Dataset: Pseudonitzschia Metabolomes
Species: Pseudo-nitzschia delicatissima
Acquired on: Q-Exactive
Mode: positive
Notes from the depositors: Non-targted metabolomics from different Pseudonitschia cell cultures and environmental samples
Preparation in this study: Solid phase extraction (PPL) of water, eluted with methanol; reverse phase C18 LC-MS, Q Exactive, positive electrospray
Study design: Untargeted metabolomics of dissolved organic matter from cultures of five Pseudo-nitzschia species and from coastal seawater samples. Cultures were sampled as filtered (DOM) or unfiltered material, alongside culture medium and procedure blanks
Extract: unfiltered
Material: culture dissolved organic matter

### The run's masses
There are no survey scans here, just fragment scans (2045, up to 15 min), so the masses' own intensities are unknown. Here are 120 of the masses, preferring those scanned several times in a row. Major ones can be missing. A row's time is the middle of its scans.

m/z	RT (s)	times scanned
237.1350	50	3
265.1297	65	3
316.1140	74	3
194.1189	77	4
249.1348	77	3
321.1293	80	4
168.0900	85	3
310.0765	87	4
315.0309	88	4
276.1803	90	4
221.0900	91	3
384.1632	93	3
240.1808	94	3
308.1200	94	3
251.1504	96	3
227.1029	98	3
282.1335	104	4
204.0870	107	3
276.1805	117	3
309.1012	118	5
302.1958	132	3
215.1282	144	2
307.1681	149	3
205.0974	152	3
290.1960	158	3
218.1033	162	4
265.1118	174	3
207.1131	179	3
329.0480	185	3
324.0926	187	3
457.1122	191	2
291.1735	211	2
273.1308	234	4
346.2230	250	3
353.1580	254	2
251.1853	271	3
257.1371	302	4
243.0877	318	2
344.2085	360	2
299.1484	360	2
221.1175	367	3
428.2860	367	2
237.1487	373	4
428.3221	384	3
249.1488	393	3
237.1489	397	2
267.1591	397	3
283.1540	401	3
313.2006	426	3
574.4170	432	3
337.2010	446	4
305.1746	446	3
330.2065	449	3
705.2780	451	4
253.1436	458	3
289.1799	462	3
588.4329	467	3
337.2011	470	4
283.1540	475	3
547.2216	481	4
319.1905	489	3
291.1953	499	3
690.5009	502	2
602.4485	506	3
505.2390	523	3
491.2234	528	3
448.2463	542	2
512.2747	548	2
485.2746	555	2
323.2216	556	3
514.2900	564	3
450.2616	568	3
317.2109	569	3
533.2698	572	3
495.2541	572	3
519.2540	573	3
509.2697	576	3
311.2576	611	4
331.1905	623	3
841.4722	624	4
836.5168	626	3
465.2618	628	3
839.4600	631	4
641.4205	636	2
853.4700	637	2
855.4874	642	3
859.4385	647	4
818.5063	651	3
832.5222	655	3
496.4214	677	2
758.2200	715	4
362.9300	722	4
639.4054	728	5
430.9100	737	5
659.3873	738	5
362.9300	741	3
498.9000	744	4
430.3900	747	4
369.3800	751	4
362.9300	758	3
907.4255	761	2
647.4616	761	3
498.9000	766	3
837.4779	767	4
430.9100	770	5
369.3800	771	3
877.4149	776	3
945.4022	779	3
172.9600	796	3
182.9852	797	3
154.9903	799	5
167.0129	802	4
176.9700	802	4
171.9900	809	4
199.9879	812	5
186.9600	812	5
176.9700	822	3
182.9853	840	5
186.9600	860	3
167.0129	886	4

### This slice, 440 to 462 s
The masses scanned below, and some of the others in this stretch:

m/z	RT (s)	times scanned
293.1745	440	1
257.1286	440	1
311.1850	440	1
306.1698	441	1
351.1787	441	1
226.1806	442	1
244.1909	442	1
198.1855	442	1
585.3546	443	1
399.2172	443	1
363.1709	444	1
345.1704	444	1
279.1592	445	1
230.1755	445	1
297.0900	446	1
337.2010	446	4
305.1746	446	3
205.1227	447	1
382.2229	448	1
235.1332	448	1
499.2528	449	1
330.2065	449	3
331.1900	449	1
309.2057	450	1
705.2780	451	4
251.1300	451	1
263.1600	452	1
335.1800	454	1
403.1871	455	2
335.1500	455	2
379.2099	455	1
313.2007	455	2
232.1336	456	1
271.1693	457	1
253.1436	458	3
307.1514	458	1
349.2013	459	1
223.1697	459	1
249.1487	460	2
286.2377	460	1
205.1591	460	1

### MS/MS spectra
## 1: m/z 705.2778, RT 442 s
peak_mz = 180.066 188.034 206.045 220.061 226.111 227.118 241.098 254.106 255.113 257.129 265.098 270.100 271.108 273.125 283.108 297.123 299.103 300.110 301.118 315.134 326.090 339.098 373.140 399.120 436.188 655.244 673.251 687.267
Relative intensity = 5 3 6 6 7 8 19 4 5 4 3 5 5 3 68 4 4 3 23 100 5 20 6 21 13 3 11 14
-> C36H41N4O11+; most likely C36H40N4O11 as [M+H]+. No structure assigned. (p = 0.85).
Annotated peaks:
180.066 = C9H10NO3+
206.045 = C10H8NO4+
220.061 = C11H10NO4+
227.118 = C14H15N2O+
241.098 = C14H13N2O2+
255.113 = C15H15N2O2+
271.108 = C15H15N2O3+
283.108 = C16H15N2O3+
297.123 = C17H17N2O3+
301.118 = C16H17N2O4+
315.134 = C17H19N2O4+
339.098 = C18H15N2O5+
373.140 = C19H21N2O6+
399.120 = C20H19N2O7+
436.188 = C24H26N3O5+
673.251 = C35H37N4O10+ (loss of CH4O)
687.267 = C36H39N4O10+ (loss of H2O)

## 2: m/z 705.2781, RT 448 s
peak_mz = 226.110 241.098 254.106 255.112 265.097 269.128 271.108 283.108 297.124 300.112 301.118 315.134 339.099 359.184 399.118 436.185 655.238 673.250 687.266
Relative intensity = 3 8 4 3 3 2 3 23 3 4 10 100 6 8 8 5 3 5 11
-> C36H41N4O11+; most likely C36H40N4O11 as [M+H]+. No structure assigned. (p = 0.85).
Annotated peaks:
241.098 = C14H13N2O2+
283.108 = C16H15N2O3+
301.118 = C16H17N2O4+
315.134 = C17H19N2O4+
339.099 = C18H15N2O5+
399.118 = C20H19N2O7+
673.250 = C35H37N4O10+ (loss of CH4O)
687.266 = C36H39N4O10+ (loss of H2O)

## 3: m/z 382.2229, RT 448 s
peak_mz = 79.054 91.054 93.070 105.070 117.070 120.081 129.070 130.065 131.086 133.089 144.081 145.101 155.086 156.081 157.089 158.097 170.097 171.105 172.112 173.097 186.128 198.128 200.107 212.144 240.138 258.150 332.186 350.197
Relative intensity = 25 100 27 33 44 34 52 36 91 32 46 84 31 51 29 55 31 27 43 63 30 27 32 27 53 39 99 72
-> Tentative composition C20H32NO6+. (p = 0.82).
Annotated peaks:
79.054 = C6H7+
91.054 = C7H7+
93.070 = C7H9+
105.070 = C8H9+
117.070 = C9H9+
120.081 = C8H10N+
129.070 = C10H9+
130.065 = C9H8N+
131.086 = C10H11+
133.089 = C9H11N+•
144.081 = C10H10N+
145.101 = C11H13+
155.086 = C12H11+
156.081 = C11H10N+
157.089 = C11H11N+•
158.097 = C11H12N+
170.097 = C12H12N+
171.105 = C12H13N+•
172.112 = C12H14N+
173.097 = C12H13O+
186.128 = C13H16N+
198.128 = C14H16N+
200.107 = C13H14NO+
332.186 = C19H26NO4+
350.197 = C19H28NO5+ (loss of CH4O)

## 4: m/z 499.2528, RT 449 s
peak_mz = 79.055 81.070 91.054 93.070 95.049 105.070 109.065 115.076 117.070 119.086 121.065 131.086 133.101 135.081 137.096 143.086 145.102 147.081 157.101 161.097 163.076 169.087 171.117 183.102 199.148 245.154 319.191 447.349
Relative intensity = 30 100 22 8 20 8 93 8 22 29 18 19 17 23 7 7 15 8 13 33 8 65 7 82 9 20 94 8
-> [M+H]+ of C25H38O10; a weak lead is COC(=O)CCC1C(OC(C)=O)CC(OC(C)=O)C1C=CC(CCCC(C)OC(C)=O)OC(C)=O or something close to it. (p = 0.50).
Annotated peaks:
79.055 = C6H7+
81.070 = C6H9+
91.054 = C7H7+
93.070 = C7H9+
95.049 = C6H7O+
105.070 = C8H9+
109.065 = C7H9O+
115.076 = C6H11O2+
117.070 = C9H9+
119.086 = C9H11+
121.065 = C8H9O+
131.086 = C10H11+
133.101 = C10H13+
135.081 = C9H11O+
137.096 = C9H13O+
143.086 = C11H11+
145.102 = C11H13+
147.081 = C10H11O+
157.101 = C12H13+
161.097 = C11H13O+
163.076 = C10H11O2+
169.087 = C9H13O3+
171.117 = C13H15+
183.102 = C10H15O3+
199.148 = C15H19+
245.154 = C16H21O2+
319.191 = C19H27O4+

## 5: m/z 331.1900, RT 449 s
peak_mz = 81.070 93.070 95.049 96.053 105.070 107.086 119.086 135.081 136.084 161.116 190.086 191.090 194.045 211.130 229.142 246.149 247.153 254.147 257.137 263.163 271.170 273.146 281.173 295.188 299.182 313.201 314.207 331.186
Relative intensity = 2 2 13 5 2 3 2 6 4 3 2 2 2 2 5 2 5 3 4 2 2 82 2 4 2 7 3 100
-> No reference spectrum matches. No confident formula. Small ions: 135.081 C9H11O+, 95.049 C6H7O+.

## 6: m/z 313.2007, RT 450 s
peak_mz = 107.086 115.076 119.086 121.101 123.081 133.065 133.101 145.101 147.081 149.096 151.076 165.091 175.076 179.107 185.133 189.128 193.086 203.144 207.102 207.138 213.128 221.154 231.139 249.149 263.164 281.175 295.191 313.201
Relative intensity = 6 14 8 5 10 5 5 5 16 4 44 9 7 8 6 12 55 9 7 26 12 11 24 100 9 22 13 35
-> C17H29O5+; most likely C17H28O5 as [M+H]+. No structure assigned. (p = 0.83).
Annotated peaks:
107.086 = C8H11+
115.076 = C6H11O2+
119.086 = C9H11+
121.101 = C9H13+
123.081 = C8H11O+
133.065 = C9H9O+
133.101 = C10H13+
145.101 = C11H13+
147.081 = C10H11O+
149.096 = C10H13O+
151.076 = C9H11O2+
165.091 = C10H13O2+
179.107 = C11H15O2+
185.133 = C14H17+
203.144 = C14H19O+
207.138 = C13H19O2+
213.128 = C15H17O+
221.154 = C14H21O2+ (loss of C3H8O3)
231.139 = C15H19O2+
249.149 = C15H21O3+
263.164 = C16H23O3+
281.175 = C16H25O4+ (loss of CH4O)
295.191 = C17H27O4+ (loss of H2O)
313.201 = precursor
Possible structures for C17H28O5 [M+H]+ (probability):
Arteether, CCOC1OC2OC3(C)CCC4C(C)CCC(C1C)C24OO3: 0.11
methyl 9-(2-methoxy-3,4-dimethyl-5-oxofuran-2-yl)nonanoate, COC(=O)CCCCCCCCC1(OC)OC(=O)C(C)=C1C: 0.10
other: 0.79

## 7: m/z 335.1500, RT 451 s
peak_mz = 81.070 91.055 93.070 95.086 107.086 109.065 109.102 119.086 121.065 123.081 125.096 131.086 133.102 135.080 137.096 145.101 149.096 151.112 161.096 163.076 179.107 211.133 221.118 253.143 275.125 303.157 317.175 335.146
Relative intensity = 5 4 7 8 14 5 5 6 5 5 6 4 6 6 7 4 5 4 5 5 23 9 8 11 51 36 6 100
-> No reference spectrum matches. No confident formula. Small ions: 151.112 C10H15O+, 149.096 C10H13O+, 145.101 C11H13+, 137.096 C9H13O+, 135.080 C9H11O+, 133.102 C10H13+, 131.086 C10H11+, 125.096 C8H13O+, 123.081 C8H11O+, 121.065 C8H9O+, 119.086 C9H11+, 109.102 C8H13+, 109.065 C7H9O+, 107.086 C8H11+, 95.086 C7H11+, 93.070 C7H9+, 91.055 C7H7+, 81.070 C6H9+.

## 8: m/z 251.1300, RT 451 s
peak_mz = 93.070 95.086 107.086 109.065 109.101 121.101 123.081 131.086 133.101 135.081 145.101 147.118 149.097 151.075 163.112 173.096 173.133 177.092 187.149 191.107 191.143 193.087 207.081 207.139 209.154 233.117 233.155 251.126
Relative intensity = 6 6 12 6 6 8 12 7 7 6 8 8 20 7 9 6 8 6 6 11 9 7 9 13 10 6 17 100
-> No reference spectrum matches. No confident formula. Small ions: 173.133 C13H17+, 163.112 C11H15O+, 149.097 C10H13O+, 147.118 C11H15+, 145.101 C11H13+, 133.101 C10H13+, 131.086 C10H11+, 123.081 C8H11O+, 121.101 C9H13+, 109.101 C8H13+, 107.086 C8H11+, 95.086 C7H11+, 93.070 C7H9+.

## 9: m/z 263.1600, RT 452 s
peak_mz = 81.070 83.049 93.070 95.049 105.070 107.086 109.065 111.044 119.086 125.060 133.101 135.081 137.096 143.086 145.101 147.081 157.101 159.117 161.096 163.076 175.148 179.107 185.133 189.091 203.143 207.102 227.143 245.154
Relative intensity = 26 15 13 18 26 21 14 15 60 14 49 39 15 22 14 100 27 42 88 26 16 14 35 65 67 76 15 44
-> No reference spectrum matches. No confident formula. Small ions: 137.096 C9H13O+, 125.060 C7H9O2+, 111.044 C6H7O2+, 109.065 C7H9O+, 107.086 C8H11+, 95.049 C6H7O+, 93.070 C7H9+, 83.049 C5H7O+, 81.070 C6H9+.

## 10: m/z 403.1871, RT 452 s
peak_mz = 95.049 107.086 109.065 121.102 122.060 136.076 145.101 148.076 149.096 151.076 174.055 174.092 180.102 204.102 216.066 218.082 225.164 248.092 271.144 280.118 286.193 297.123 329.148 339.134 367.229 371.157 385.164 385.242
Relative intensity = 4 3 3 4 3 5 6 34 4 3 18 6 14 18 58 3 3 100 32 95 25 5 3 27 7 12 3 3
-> C21H27N2O6+; most likely C21H26N2O6 as [M+H]+. No structure assigned. (p = 0.85).
Annotated peaks:
95.049 = C6H7O+
121.102 = C9H13+
136.076 = C8H10NO+
145.101 = C11H13+
148.076 = C9H10NO+
149.096 = C10H13O+
174.055 = C10H8NO2+
174.092 = C11H12NO+
180.102 = C10H14NO2+
204.102 = C12H14NO2+
216.066 = C12H10NO3+
248.092 = C13H14NO4+
271.144 = C16H19N2O2+
280.118 = C14H18NO5+
286.193 = C19H26O2+•
297.123 = C17H17N2O3+
339.134 = C19H19N2O4+

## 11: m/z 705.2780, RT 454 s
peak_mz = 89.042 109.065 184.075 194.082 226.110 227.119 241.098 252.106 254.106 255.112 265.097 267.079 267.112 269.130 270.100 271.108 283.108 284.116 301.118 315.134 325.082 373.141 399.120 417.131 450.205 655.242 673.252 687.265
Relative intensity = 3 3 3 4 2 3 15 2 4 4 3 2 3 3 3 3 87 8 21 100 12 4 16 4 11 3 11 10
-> C36H41N4O11+; most likely C36H40N4O11 as [M+H]+. No structure assigned. (p = 0.84).
Annotated peaks:
241.098 = C14H13N2O2+
283.108 = C16H15N2O3+
301.118 = C16H17N2O4+
315.134 = C17H19N2O4+
325.082 = C17H13N2O5+
399.120 = C20H19N2O7+
673.252 = C35H37N4O10+ (loss of CH4O)
687.265 = C36H39N4O10+ (loss of H2O)

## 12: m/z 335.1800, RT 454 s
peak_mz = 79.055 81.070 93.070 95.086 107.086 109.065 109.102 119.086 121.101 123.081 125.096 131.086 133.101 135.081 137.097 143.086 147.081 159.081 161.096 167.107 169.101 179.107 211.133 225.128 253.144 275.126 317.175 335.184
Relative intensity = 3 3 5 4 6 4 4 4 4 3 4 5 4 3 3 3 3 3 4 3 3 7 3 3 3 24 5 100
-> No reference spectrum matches. No confident formula. Small ions: 169.101 C13H13+, 167.107 C10H15O2+, 143.086 C11H11+, 137.097 C9H13O+, 135.081 C9H11O+, 133.101 C10H13+, 131.086 C10H11+, 125.096 C8H13O+, 123.081 C8H11O+, 121.101 C9H13+, 119.086 C9H11+, 109.102 C8H13+, 109.065 C7H9O+, 107.086 C8H11+, 95.086 C7H11+, 93.070 C7H9+, 81.070 C6H9+, 79.055 C6H7+.

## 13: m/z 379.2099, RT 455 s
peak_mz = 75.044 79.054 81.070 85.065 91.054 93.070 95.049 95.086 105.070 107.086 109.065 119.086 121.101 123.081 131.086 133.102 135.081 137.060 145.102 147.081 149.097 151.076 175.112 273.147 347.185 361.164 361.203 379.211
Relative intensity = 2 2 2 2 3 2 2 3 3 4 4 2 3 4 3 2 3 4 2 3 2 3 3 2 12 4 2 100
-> Tentative composition C19H32NaO6+. (p = 0.58).
Annotated peaks:
75.044 = C3H7O2+
79.054 = C6H7+
81.070 = C6H9+
85.065 = C5H9O+
91.054 = C7H7+
93.070 = C7H9+
95.049 = C6H7O+
95.086 = C7H11+
105.070 = C8H9+
107.086 = C8H11+
109.065 = C7H9O+
119.086 = C9H11+
121.101 = C9H13+
123.081 = C8H11O+
131.086 = C10H11+
133.102 = C10H13+
135.081 = C9H11O+
137.060 = C8H9O2+
145.102 = C11H13+
147.081 = C10H11O+
149.097 = C10H13O+
151.076 = C9H11O2+
175.112 = C12H15O+
273.147 = C15H22NaO3+
379.211 = precursor

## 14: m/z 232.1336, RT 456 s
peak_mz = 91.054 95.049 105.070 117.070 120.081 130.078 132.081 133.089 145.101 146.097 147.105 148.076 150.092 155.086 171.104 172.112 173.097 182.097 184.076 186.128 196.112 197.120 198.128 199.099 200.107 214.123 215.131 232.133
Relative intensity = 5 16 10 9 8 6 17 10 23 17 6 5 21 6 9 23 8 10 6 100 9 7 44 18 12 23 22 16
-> C14H18NO2+; most likely C14H17NO2 as [M+H]+. No structure assigned. (p = 0.84).
Annotated peaks:
91.054 = C7H7+
95.049 = C6H7O+
105.070 = C8H9+
117.070 = C9H9+
120.081 = C8H10N+
132.081 = C9H10N+
145.101 = C11H13+ (loss of C3H5NO2)
146.097 = C10H12N+ (loss of C4H6O2)
148.076 = C9H10NO+ (loss of C5H8O)
150.092 = C9H12NO+ (loss of C5H6O)
155.086 = C12H11+ (loss of C2H7NO2)
172.112 = C12H14N+ (loss of C2H4O2)
173.097 = C12H13O+ (loss of C2H5NO)
182.097 = C13H12N+
184.076 = C12H10NO+
186.128 = C13H16N+ (loss of CH2O2)
196.112 = C14H14N+ (loss of 2 H2O)
199.099 = C13H13NO+•
200.107 = C13H14NO+ (loss of CH4O)
214.123 = C14H16NO+ (loss of H2O)
215.131 = C14H17NO+•
232.133 = precursor

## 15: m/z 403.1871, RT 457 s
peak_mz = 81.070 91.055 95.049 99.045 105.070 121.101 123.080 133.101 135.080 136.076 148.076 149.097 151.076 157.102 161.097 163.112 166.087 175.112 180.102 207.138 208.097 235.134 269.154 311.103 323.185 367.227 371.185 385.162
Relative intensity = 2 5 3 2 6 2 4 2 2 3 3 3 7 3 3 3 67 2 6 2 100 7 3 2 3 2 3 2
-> C21H27N2O6+; most likely C21H26N2O6 as [M+H]+. No structure assigned. (p = 0.74).
Annotated peaks:
91.055 = C7H7+
105.070 = C8H9+
151.076 = C9H11O2+
166.087 = C9H12NO2+
180.102 = C10H14NO2+
208.097 = C11H14NO3+
235.134 = C14H19O3+
Possible structures for C21H26N2O6 [M+H]+ (probability):
COC(=O)CCc1c(Cc2[nH]c(C=O)c(C)c2CCC(=O)OC)[nH]c(C=O)c1C: 0.43
COC(=O)CCc1c(C=O)[nH]c(Cc2[nH]c(C=O)c(C)c2CCC(=O)OC)c1C (in silico): 0.03
other: 0.54

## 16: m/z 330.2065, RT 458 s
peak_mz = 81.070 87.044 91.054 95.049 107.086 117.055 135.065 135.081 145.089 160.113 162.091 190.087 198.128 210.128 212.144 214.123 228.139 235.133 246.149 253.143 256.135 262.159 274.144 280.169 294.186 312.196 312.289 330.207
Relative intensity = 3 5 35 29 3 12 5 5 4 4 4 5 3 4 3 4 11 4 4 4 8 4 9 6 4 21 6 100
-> Ion formula C20H28NO3+; adduct and structure open. (p = 0.99).
Annotated peaks:
81.070 = C6H9+
87.044 = C4H7O2+
91.054 = C7H7+
95.049 = C6H7O+
107.086 = C8H11+
117.055 = C5H9O3+
135.081 = C9H11O+
145.089 = C10H11N+•
160.113 = C11H14N+
162.091 = C10H12NO+
190.087 = C11H12NO2+
198.128 = C14H16N+
210.128 = C15H16N+
212.144 = C15H18N+
214.123 = C14H16NO+
228.139 = C15H18NO+
235.133 = C14H19O3+ (loss of C6H9N)
246.149 = C15H20NO2+ (loss of C5H8O)
262.159 = C19H20N+
274.144 = C16H20NO3+ (loss of C4H8)
280.169 = C19H22NO+
294.186 = C20H24NO+ (loss of 2 H2O)
312.196 = C20H26NO2+ (loss of H2O)
330.207 = precursor

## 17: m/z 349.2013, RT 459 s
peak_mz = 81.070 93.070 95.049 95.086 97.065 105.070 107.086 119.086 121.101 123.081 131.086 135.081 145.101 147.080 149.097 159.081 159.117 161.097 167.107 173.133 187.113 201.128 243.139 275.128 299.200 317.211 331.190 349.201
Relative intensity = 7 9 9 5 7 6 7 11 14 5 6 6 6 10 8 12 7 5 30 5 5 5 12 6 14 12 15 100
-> Ion formula C20H29O5+; adduct and structure open. (p = 1.00).
Annotated peaks:
81.070 = C6H9+
93.070 = C7H9+
95.049 = C6H7O+
95.086 = C7H11+
97.065 = C6H9O+
105.070 = C8H9+
107.086 = C8H11+
119.086 = C9H11+
121.101 = C9H13+
123.081 = C8H11O+
131.086 = C10H11+
135.081 = C9H11O+
145.101 = C11H13+
147.080 = C10H11O+
149.097 = C10H13O+
159.081 = C11H11O+
159.117 = C12H15+
161.097 = C11H13O+
167.107 = C10H15O2+
173.133 = C13H17+
187.113 = C13H15O+
201.128 = C14H17O+
243.139 = C16H19O2+
275.128 = C16H19O4+ (loss of C4H10O)
331.190 = C20H27O4+ (loss of H2O)
349.201 = precursor

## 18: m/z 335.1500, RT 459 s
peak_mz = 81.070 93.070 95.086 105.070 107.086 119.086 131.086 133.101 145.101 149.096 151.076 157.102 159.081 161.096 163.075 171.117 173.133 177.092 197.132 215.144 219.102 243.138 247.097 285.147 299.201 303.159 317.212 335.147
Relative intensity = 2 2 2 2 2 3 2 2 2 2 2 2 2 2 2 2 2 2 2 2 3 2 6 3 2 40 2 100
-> Reads as metal adduct ion. (p = 0.52)

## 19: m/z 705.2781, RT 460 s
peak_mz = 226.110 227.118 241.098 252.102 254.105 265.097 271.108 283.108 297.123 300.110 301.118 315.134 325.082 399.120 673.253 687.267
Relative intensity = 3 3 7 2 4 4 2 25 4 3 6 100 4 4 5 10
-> C36H41N4O11+; most likely C36H40N4O11 as [M+H]+. No structure assigned. (p = 0.86).
Annotated peaks:
241.098 = C14H13N2O2+
265.097 = C16H13N2O2+
283.108 = C16H15N2O3+
301.118 = C16H17N2O4+
315.134 = C17H19N2O4+
399.120 = C20H19N2O7+
673.253 = C35H37N4O10+ (loss of CH4O)
687.267 = C36H39N4O10+ (loss of H2O)

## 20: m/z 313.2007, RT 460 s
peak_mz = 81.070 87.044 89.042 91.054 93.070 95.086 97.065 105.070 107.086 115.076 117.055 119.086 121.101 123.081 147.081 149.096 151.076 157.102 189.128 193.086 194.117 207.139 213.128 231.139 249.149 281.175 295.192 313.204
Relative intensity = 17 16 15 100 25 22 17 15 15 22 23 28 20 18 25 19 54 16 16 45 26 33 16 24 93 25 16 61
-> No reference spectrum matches. Candidate ion formulas, none certain: C17H29O5+ 0.92. Assuming C17H29O5+: assigned ions: 295.192 C17H27O4+, 281.175 C16H25O4+, 249.149 C15H21O3+, 231.139 C15H19O2+, 213.128 C15H17O+, 207.139 C13H19O2+, 157.102 C12H13+, 151.076 C9H11O2+, 149.096 C10H13O+, 147.081 C10H11O+, 123.081 C8H11O+, 121.101 C9H13+, 119.086 C9H11+, 117.055 C5H9O3+, 115.076 C6H11O2+, 107.086 C8H11+, 105.070 C8H9+, 97.065 C6H9O+, 95.086 C7H11+, 93.070 C7H9+, 91.054 C7H7+, 87.044 C4H7O2+, 81.070 C6H9+. Losses from the precursor: CH4O to 281.175.

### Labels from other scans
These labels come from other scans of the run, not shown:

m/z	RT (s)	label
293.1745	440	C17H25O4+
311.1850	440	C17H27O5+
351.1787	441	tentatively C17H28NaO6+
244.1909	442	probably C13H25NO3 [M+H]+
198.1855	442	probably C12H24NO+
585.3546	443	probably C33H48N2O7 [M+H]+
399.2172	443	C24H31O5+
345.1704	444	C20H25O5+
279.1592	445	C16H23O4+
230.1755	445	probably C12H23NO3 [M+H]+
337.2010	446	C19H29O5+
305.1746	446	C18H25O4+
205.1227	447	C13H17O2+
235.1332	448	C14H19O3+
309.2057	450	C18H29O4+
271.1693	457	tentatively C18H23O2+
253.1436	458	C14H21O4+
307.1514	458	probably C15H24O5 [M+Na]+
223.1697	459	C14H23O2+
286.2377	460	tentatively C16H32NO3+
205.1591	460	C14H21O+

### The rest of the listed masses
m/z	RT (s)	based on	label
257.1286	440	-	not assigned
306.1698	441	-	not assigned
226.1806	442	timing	probably [M+H-H2O]+ of the molecule that gives 244.1909 (C13H25NO3)
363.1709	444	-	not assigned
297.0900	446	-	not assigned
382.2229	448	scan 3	tentatively C20H32NO6+
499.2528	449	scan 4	tentatively COC(=O)CCC1C(OC(C)=O)CC(OC(C)=O)C1C=CC(CCCC(C)OC(C)=O)OC(C)=O or an isomer, C25H38O10 [M+H]+
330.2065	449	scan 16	C20H28NO3+
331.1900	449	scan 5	not assigned
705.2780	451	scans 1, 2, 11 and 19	probably C36H40N4O11 [M+H]+
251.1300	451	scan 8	not assigned
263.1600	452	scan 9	not assigned
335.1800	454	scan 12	not assigned
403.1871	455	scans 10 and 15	probably C21H26N2O6 [M+H]+
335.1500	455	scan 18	probably a metal adduct ion
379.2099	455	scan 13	tentatively C19H32NaO6+
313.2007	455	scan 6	probably C17H28O5 [M+H]+
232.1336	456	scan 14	probably C14H17NO2 [M+H]+
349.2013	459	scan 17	C20H29O5+
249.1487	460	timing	probably [M+H-2H2O]+ of the molecule that gives 307.1514 (C15H24O5)

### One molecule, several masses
- At 442 s, 2 masses probably come from one molecule, C13H25NO3: 244.1909 [M+H]+ and 226.1806 [M+H-H2O]+.
- At 458 s, 2 masses probably come from one molecule, C15H24O5: 307.1514 [M+Na]+ and 249.1487 [M+H-2H2O]+.